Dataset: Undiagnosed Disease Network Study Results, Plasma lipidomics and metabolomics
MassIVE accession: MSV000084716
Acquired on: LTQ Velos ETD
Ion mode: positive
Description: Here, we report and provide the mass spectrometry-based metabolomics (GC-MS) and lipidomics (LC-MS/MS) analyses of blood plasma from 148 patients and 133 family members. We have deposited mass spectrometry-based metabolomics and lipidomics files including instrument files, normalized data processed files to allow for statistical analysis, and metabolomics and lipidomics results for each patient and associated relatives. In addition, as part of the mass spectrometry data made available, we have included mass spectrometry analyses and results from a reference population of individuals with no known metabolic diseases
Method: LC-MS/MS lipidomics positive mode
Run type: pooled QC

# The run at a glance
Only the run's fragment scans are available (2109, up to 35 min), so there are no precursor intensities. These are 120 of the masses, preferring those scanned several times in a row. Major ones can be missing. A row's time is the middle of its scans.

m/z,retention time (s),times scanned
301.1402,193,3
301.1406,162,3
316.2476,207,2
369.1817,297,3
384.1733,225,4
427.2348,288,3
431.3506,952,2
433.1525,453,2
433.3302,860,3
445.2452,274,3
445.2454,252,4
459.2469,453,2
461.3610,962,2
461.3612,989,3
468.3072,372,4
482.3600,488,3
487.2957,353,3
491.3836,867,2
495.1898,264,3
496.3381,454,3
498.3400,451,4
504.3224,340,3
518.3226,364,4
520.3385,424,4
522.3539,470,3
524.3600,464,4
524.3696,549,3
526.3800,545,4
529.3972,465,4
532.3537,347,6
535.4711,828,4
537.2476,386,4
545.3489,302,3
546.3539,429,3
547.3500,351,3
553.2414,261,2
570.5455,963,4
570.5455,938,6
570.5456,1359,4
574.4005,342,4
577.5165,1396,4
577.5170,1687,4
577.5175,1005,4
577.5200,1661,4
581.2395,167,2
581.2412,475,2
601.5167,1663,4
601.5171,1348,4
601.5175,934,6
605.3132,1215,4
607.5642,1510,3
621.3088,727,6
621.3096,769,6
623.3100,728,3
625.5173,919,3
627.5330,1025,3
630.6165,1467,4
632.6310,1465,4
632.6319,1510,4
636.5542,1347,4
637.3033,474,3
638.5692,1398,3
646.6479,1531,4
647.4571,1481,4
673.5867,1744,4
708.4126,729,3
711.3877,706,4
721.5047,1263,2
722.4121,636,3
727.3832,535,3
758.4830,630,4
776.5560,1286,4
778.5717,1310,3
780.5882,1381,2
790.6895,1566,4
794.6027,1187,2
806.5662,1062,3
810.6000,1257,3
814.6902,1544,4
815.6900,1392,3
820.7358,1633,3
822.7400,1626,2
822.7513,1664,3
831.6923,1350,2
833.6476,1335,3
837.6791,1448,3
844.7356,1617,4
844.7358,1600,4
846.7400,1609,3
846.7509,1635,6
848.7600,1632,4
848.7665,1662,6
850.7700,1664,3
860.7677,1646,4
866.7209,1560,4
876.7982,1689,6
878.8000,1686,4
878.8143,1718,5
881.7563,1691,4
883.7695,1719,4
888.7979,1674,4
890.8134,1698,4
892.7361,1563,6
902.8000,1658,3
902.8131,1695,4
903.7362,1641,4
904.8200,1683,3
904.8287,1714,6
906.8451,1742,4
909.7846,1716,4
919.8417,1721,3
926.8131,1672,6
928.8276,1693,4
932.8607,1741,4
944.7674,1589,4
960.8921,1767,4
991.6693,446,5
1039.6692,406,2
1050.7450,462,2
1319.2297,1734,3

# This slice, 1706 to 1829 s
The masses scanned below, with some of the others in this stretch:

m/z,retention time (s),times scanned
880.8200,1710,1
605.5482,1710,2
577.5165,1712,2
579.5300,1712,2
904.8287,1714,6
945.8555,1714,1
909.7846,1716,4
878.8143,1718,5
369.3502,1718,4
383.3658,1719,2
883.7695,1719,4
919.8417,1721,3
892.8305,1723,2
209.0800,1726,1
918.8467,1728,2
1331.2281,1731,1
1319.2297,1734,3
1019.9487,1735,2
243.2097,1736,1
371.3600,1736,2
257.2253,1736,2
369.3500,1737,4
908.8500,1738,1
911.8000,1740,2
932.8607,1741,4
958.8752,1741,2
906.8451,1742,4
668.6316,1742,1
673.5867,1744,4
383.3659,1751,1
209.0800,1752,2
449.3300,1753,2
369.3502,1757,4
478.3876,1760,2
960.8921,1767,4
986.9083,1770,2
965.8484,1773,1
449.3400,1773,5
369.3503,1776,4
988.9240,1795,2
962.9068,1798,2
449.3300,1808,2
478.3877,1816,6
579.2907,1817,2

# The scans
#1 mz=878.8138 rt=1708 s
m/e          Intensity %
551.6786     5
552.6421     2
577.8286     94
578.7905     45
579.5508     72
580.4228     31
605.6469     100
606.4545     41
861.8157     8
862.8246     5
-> Best ion formula, uncertain: C55H108NO6+.

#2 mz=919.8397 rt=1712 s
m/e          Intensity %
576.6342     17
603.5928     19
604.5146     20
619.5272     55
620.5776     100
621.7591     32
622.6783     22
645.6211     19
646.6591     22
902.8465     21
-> Best ion formula, uncertain: C57H111N2O6+. This ion alone may not settle the call.

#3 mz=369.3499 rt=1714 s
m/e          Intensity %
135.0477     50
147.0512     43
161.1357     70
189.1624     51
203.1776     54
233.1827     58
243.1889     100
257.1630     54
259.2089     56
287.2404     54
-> The ion is C27H45+. This scan alone may not settle the call. Some main peaks are unassigned, so the spectrum may be mixed.

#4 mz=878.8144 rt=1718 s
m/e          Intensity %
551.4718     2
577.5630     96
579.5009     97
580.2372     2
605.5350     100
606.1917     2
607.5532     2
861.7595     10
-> Best ion formula, uncertain: C55H108NO6+.

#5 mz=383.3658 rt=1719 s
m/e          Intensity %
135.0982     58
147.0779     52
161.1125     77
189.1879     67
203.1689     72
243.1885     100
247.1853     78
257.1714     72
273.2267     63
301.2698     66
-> The ion is C28H47+. This scan alone may not settle the call. Some main peaks are unassigned, so the spectrum may be mixed.

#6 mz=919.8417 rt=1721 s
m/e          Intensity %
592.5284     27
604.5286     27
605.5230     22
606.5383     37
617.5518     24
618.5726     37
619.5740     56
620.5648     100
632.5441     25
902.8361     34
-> Best ion formula, uncertain: C57H111N2O6+. Estimated probability 0.58.
Peak formulas, by exact mass: 592.5284 C37H70NO4+ | 604.5286 C38H70NO4+ | 605.5230 C37H69N2O4+ | 617.5518 C40H73O4+ | 619.5740 C39H75N2O3+ | 902.8361 C57H110N2O5+•

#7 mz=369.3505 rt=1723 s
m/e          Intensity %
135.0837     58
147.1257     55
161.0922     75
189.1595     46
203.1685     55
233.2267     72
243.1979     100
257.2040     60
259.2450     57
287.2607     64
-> Best ion formula, uncertain: C27H45+. This scan alone may not settle the call. Some main peaks are unassigned, so the spectrum may be mixed.

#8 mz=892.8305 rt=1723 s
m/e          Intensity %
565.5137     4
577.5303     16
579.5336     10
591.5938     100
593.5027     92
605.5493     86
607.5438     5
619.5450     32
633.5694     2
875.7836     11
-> The ion is C56H110NO6+. This scan alone may not settle the call. Estimated probability 0.98.
Peak formulas, by exact mass: 579.5336 C37H71O4+ | 593.5027 C36H67NO5+• | 605.5493 C39H73O4+

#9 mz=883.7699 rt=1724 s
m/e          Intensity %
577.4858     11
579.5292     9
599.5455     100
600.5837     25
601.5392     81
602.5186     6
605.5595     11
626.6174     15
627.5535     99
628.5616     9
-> The ion is C55H104NaO6+. Estimated probability 0.97. Class: Glycerolipids. This scan alone may not settle the call.
Peak formulas, by exact mass: 579.5292 C35H72NaO4+ | 600.5837 C41H76O2+• | 601.5392 C36H73O6+ | 605.5595 C41H74NaO+ | 627.5535 C38H75O6+

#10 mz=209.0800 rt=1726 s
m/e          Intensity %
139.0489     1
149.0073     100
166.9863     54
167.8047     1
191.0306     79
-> The ion is C11H13O4+. This scan alone may not settle the call. Some main peaks are unassigned, so the spectrum may be mixed.

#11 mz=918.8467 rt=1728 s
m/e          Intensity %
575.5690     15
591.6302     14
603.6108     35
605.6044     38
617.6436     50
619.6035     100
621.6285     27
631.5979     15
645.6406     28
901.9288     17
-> Best ion formula, uncertain: C58H112NO6+. Estimated probability 0.82. Class: Glycerolipids.
Peak formulas, by exact mass: 619.6035 C41H79O3+

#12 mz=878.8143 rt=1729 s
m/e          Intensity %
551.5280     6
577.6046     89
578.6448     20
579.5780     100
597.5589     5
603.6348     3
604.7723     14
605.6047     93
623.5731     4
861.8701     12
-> Best ion formula, uncertain: C55H108NO6+. This scan alone may not settle the call.

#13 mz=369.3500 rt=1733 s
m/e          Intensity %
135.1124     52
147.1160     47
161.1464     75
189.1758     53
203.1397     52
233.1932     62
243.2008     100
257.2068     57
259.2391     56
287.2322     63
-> Best ion formula, uncertain: C27H45+. This scan alone may not settle the call. Some main peaks are unassigned, so the spectrum may be mixed.

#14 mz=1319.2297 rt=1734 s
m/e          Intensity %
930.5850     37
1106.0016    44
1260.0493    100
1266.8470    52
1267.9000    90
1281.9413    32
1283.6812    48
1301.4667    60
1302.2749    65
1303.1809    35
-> The ion is C90H160NO4+. This ion alone may not settle the call. Some main peaks are unassigned, so the spectrum may be mixed.

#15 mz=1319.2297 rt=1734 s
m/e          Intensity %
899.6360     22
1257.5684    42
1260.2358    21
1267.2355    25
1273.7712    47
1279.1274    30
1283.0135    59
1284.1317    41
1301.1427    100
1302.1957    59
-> The ion is C90H160NO4+. This ion alone may not settle the call.

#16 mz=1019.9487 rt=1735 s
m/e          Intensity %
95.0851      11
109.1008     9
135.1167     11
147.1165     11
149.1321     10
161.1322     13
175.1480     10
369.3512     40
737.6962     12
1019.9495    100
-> Likely formula C72H122O2 ([M+H]+, ion C72H123O2+). This scan alone may not settle the call. Estimated probability 0.71.
Peak formulas, by exact mass: 95.0851 C7H11+ | 109.1008 C8H13+ | 135.1167 C10H15+ | 147.1165 C11H15+ | 149.1321 C11H17+ | 161.1322 C12H17+ | 175.1480 C13H19+ | 369.3512 C27H45+ | 737.6962 C54H89+ | 1019.9495 C72H123O2+ (precursor)
Ranked candidates for C72H122O2 [M+H]+: CC(C)CCCC(C)C1CCC2C3CC=C4CC(CCCCCCCCC=CCCCCCCCC(=O)OC5CCC6(C)C(=CCC7C6CCC6(C)C(C(C)CCCC(C)C)CCC76)C5)CCC4(C)C3CCC12C 25% | something else 75%

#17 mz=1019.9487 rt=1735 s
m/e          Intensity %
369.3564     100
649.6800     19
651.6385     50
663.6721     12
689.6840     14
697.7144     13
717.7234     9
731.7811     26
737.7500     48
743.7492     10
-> Best ion formula, uncertain: C72H123O2+. This scan alone may not settle the call. Some main peaks are unassigned, so the spectrum may be mixed.

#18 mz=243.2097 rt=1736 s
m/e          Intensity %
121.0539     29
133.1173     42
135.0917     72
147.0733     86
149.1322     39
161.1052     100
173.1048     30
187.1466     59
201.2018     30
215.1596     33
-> The ion is C18H27+. This scan alone may not settle the call. Some main peaks are unassigned, so the spectrum may be mixed.

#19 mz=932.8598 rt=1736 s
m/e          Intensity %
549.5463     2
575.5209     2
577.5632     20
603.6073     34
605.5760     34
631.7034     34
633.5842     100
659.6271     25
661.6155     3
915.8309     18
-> The ion is C59H114NO6+.

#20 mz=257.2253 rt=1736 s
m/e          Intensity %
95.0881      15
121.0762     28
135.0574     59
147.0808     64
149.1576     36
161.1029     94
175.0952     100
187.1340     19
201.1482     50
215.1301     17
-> The ion is C19H29+. This scan alone may not settle the call. Some main peaks are unassigned, so the spectrum may be mixed.

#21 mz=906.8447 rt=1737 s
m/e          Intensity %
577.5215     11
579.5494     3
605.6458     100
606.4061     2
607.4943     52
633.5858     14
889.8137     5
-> Best ion formula, uncertain: C57H112NO6+. Estimated probability 0.74.

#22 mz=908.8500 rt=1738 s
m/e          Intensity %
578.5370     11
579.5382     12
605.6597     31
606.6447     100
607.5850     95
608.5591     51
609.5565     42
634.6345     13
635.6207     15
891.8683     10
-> Best ion formula, uncertain: C57H112NO6+. What was isolated is the M+2 isotope of that ion.

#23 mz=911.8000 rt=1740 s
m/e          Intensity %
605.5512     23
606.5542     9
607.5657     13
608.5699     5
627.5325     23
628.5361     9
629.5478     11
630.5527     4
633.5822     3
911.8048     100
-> Likely formula C57H108O6 ([M+Na]+, ion C57H108NaO6+). Estimated probability 0.87. Class: Glycerolipids.
Peak formulas, by exact mass: 605.5512 C39H73O4+ | 607.5657 C39H75O4+ | 627.5325 C39H72NaO4+ | 633.5822 C41H77O4+ | 911.8048 C57H108NaO6+ (precursor)

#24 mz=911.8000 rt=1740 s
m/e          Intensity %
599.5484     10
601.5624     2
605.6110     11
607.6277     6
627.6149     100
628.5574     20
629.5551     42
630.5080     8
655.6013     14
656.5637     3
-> The ion is C57H108NaO6+. This scan alone may not settle the call.

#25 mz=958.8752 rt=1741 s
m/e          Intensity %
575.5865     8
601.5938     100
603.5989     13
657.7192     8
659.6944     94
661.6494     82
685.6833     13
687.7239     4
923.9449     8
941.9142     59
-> Best ion formula, uncertain: C61H116NO6+. This scan alone may not settle the call. Estimated probability 0.87.
Peak formulas, by exact mass: 661.6494 C44H85O3+ | 685.6833 C47H89O2+

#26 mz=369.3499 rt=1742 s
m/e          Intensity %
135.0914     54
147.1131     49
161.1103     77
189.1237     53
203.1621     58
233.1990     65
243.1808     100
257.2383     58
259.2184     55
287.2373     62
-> Best ion formula, uncertain: C27H45+. This scan alone may not settle the call. Some main peaks are unassigned, so the spectrum may be mixed.

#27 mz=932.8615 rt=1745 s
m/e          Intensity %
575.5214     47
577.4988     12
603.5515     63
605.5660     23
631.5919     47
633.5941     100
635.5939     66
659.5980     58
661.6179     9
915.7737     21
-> The ion is C59H114NO6+.

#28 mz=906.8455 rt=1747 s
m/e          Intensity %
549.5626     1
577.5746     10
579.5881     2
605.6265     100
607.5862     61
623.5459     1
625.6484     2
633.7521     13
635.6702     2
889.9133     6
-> Elutes with scan 23, and together they fit one molecule, C57H108O6, as [M+Na]+ there and [M+NH4]+ here. That would make the ion C57H112NO6+.

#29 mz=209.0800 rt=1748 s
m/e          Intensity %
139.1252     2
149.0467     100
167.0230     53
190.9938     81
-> Best ion formula, uncertain: C11H13O4+. Some main peaks are unassigned, so the spectrum may be mixed.

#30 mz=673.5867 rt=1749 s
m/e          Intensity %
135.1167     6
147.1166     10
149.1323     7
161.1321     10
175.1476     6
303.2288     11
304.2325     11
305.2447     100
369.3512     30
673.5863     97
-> Tentatively the lipid CE 18:1 (C45H78O2, [M+Na]+). Estimated probability 0.51.
Peak formulas, by exact mass: 135.1167 C10H15+ | 147.1166 C11H15+ | 149.1323 C11H17+ | 161.1321 C12H17+ | 175.1476 C13H19+ | 303.2288 C18H32NaO2+ | 305.2447 C18H34NaO2+ | 369.3512 C27H45+ | 673.5863 C45H78NaO2+ (precursor)

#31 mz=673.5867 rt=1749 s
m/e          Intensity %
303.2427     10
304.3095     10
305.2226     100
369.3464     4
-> Likely formula C45H78O2 ([M+Na]+, ion C45H78NaO2+). Estimated probability 0.90. Class: Steroids and steroid derivatives. This scan alone may not settle the call.

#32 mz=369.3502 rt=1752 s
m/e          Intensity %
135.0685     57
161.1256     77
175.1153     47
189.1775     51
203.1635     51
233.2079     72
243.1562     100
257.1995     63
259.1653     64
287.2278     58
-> The ion is C27H45+. This scan alone may not settle the call. Some main peaks are unassigned, so the spectrum may be mixed.

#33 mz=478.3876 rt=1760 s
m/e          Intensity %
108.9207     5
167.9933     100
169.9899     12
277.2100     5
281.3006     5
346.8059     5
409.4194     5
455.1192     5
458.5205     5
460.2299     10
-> Best ion formula, uncertain: C29H52NO4+. This scan alone may not settle the call. Some main peaks are unassigned, so the spectrum may be mixed.

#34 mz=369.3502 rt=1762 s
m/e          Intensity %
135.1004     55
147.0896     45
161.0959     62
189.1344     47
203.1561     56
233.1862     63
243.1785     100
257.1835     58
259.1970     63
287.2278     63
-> Best ion formula, uncertain: C27H45+. This scan alone may not settle the call. Some main peaks are unassigned, so the spectrum may be mixed.

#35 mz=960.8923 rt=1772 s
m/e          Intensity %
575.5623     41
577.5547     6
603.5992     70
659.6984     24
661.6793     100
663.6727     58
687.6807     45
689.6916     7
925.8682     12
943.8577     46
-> The ion is C61H118NO6+. This scan alone may not settle the call.

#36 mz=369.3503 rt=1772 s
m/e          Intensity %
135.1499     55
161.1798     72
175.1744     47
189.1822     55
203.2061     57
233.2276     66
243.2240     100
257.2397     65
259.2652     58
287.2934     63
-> Best ion formula, uncertain: C27H45+. This scan alone may not settle the call. Some main peaks are unassigned, so the spectrum may be mixed.

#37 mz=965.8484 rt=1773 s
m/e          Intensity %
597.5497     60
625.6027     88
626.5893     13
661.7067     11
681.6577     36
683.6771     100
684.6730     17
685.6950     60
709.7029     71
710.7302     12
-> The ion is C61H114NaO6+. This scan alone may not settle the call.

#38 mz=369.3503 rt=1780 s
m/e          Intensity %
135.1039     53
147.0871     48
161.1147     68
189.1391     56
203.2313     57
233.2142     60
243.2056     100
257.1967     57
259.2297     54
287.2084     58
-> Best ion formula, uncertain: C27H45+. This scan alone may not settle the call. Some main peaks are unassigned, so the spectrum may be mixed.

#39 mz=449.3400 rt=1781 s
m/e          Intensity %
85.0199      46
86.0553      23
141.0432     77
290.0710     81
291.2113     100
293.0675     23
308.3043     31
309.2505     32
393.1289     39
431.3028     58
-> Best ion formula, uncertain: C31H45O2+. Some main peaks are unassigned, so the spectrum may be mixed.

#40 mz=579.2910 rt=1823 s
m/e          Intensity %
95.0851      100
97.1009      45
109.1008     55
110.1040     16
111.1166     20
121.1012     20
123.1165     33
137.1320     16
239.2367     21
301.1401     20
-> Best ion formula, uncertain: C32H44NaO8+. This scan alone may not settle the call. Estimated probability 0.70.
Peak formulas, by exact mass: 95.0851 C7H11+ | 97.1009 C7H13+ | 109.1008 C8H13+ | 111.1166 C8H15+ | 121.1012 C9H13+ | 123.1165 C9H15+ | 137.1320 C10H17+ | 239.2367 C16H31O+ | 301.1401 C16H22NaO4+
Ranked candidates for C32H44O8 [M+Na]+: Cucurbitacin E, CC(=O)OC(C)(C)C=CC(=O)C(C)(O)C1C(O)CC2(C)C3CC=C4C(C=C(O)C(=O)C4(C)C)C3(C)C(=O)CC12C 19% | COC(=O)CC1C2(C)C3=C(C)C(c4ccoc4)CC3OC2C2OCC3(C)C(O)CC(OC(=O)CC(C)C)C1(C)C23 3% | something else 78%

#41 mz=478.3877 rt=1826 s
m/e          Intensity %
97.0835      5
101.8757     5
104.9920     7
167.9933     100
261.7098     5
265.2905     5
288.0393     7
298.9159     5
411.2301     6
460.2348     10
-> Best ion formula, uncertain: C29H52NO4+. This scan alone may not settle the call.

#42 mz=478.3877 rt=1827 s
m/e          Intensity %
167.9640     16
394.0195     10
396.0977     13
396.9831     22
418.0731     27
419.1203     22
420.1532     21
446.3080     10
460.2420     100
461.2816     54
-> Best ion formula, uncertain: C29H52NO4+. Some main peaks are unassigned, so the spectrum may be mixed.

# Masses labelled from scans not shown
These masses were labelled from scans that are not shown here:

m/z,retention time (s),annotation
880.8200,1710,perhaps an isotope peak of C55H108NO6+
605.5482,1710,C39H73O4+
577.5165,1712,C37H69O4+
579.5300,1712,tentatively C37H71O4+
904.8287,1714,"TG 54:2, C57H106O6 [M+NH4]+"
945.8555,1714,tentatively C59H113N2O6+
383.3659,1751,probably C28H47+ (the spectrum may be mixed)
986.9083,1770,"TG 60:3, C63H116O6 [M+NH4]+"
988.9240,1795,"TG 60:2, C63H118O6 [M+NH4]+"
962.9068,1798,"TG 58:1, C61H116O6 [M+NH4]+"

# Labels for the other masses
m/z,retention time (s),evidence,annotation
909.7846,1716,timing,probably [M+Na]+ of the molecule that gives 904.8287 (TG 54:2)
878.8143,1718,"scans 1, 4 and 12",tentatively C55H108NO6+
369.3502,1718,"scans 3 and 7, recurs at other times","probably C27H45+ (the spectrum may be mixed) (perhaps background, or a peak's tail)"
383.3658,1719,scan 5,probably C28H47+ (the spectrum may be mixed)
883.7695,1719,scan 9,probably C55H104NaO6+
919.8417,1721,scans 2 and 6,tentatively C57H111N2O6+
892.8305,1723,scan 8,probably C56H110NO6+
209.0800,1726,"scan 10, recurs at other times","probably C11H13O4+ (the spectrum may be mixed) (perhaps background, or a peak's tail)"
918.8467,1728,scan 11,tentatively C58H112NO6+
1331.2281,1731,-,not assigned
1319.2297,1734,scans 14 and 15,probably C90H160NO4+ (the spectrum may be mixed)
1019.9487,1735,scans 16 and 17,probably C72H122O2 [M+H]+
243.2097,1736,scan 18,probably C18H27+ (the spectrum may be mixed)
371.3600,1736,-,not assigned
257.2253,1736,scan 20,probably C19H29+ (the spectrum may be mixed)
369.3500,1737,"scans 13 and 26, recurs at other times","tentatively C27H45+ (the spectrum may be mixed) (perhaps background, or a peak's tail)"
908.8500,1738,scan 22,perhaps an isotope peak of C57H112NO6+
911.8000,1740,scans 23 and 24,probably C57H108O6 [M+Na]+
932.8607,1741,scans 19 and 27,probably C59H114NO6+
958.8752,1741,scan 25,tentatively C61H116NO6+
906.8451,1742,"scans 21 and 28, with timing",probably [M+NH4]+ of the molecule that gives 911.8000 (C57H108O6)
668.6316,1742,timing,probably [M+NH4]+ of the molecule that gives 673.5867 (tentatively CE 18:1)
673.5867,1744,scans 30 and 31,"tentatively CE 18:1, C45H78O2 [M+Na]+"
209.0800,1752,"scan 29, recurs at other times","tentatively C11H13O4+ (the spectrum may be mixed) (perhaps background, or a peak's tail)"
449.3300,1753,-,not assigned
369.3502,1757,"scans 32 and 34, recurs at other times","probably C27H45+ (the spectrum may be mixed) (perhaps background, or a peak's tail)"
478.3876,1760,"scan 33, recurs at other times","tentatively C29H52NO4+ (the spectrum may be mixed) (perhaps background, or a peak's tail)"
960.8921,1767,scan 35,probably C61H118NO6+
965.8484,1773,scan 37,probably C61H114NaO6+
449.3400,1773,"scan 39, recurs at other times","tentatively C31H45O2+ (the spectrum may be mixed) (perhaps background, or a peak's tail)"
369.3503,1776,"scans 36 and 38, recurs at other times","tentatively C27H45+ (the spectrum may be mixed) (perhaps background, or a peak's tail)"
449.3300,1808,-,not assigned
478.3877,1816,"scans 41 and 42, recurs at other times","tentatively C29H52NO4+ (perhaps background, or a peak's tail)"
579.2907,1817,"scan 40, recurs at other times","tentatively C32H44NaO8+ (perhaps background, or a peak's tail)"

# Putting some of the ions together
- At 1714 s, 2 masses probably come from one molecule, TG 54:2 (C57H106O6): 904.8287 [M+NH4]+ and 909.7846 [M+Na]+.
- At 1740 s, 2 masses probably come from one molecule, C57H108O6: 911.8000 [M+Na]+ and 906.8451 [M+NH4]+.
- At 1744 s, 2 masses probably come from one molecule, tentatively CE 18:1 (C45H78O2): 673.5867 [M+Na]+ and 668.6316 [M+NH4]+.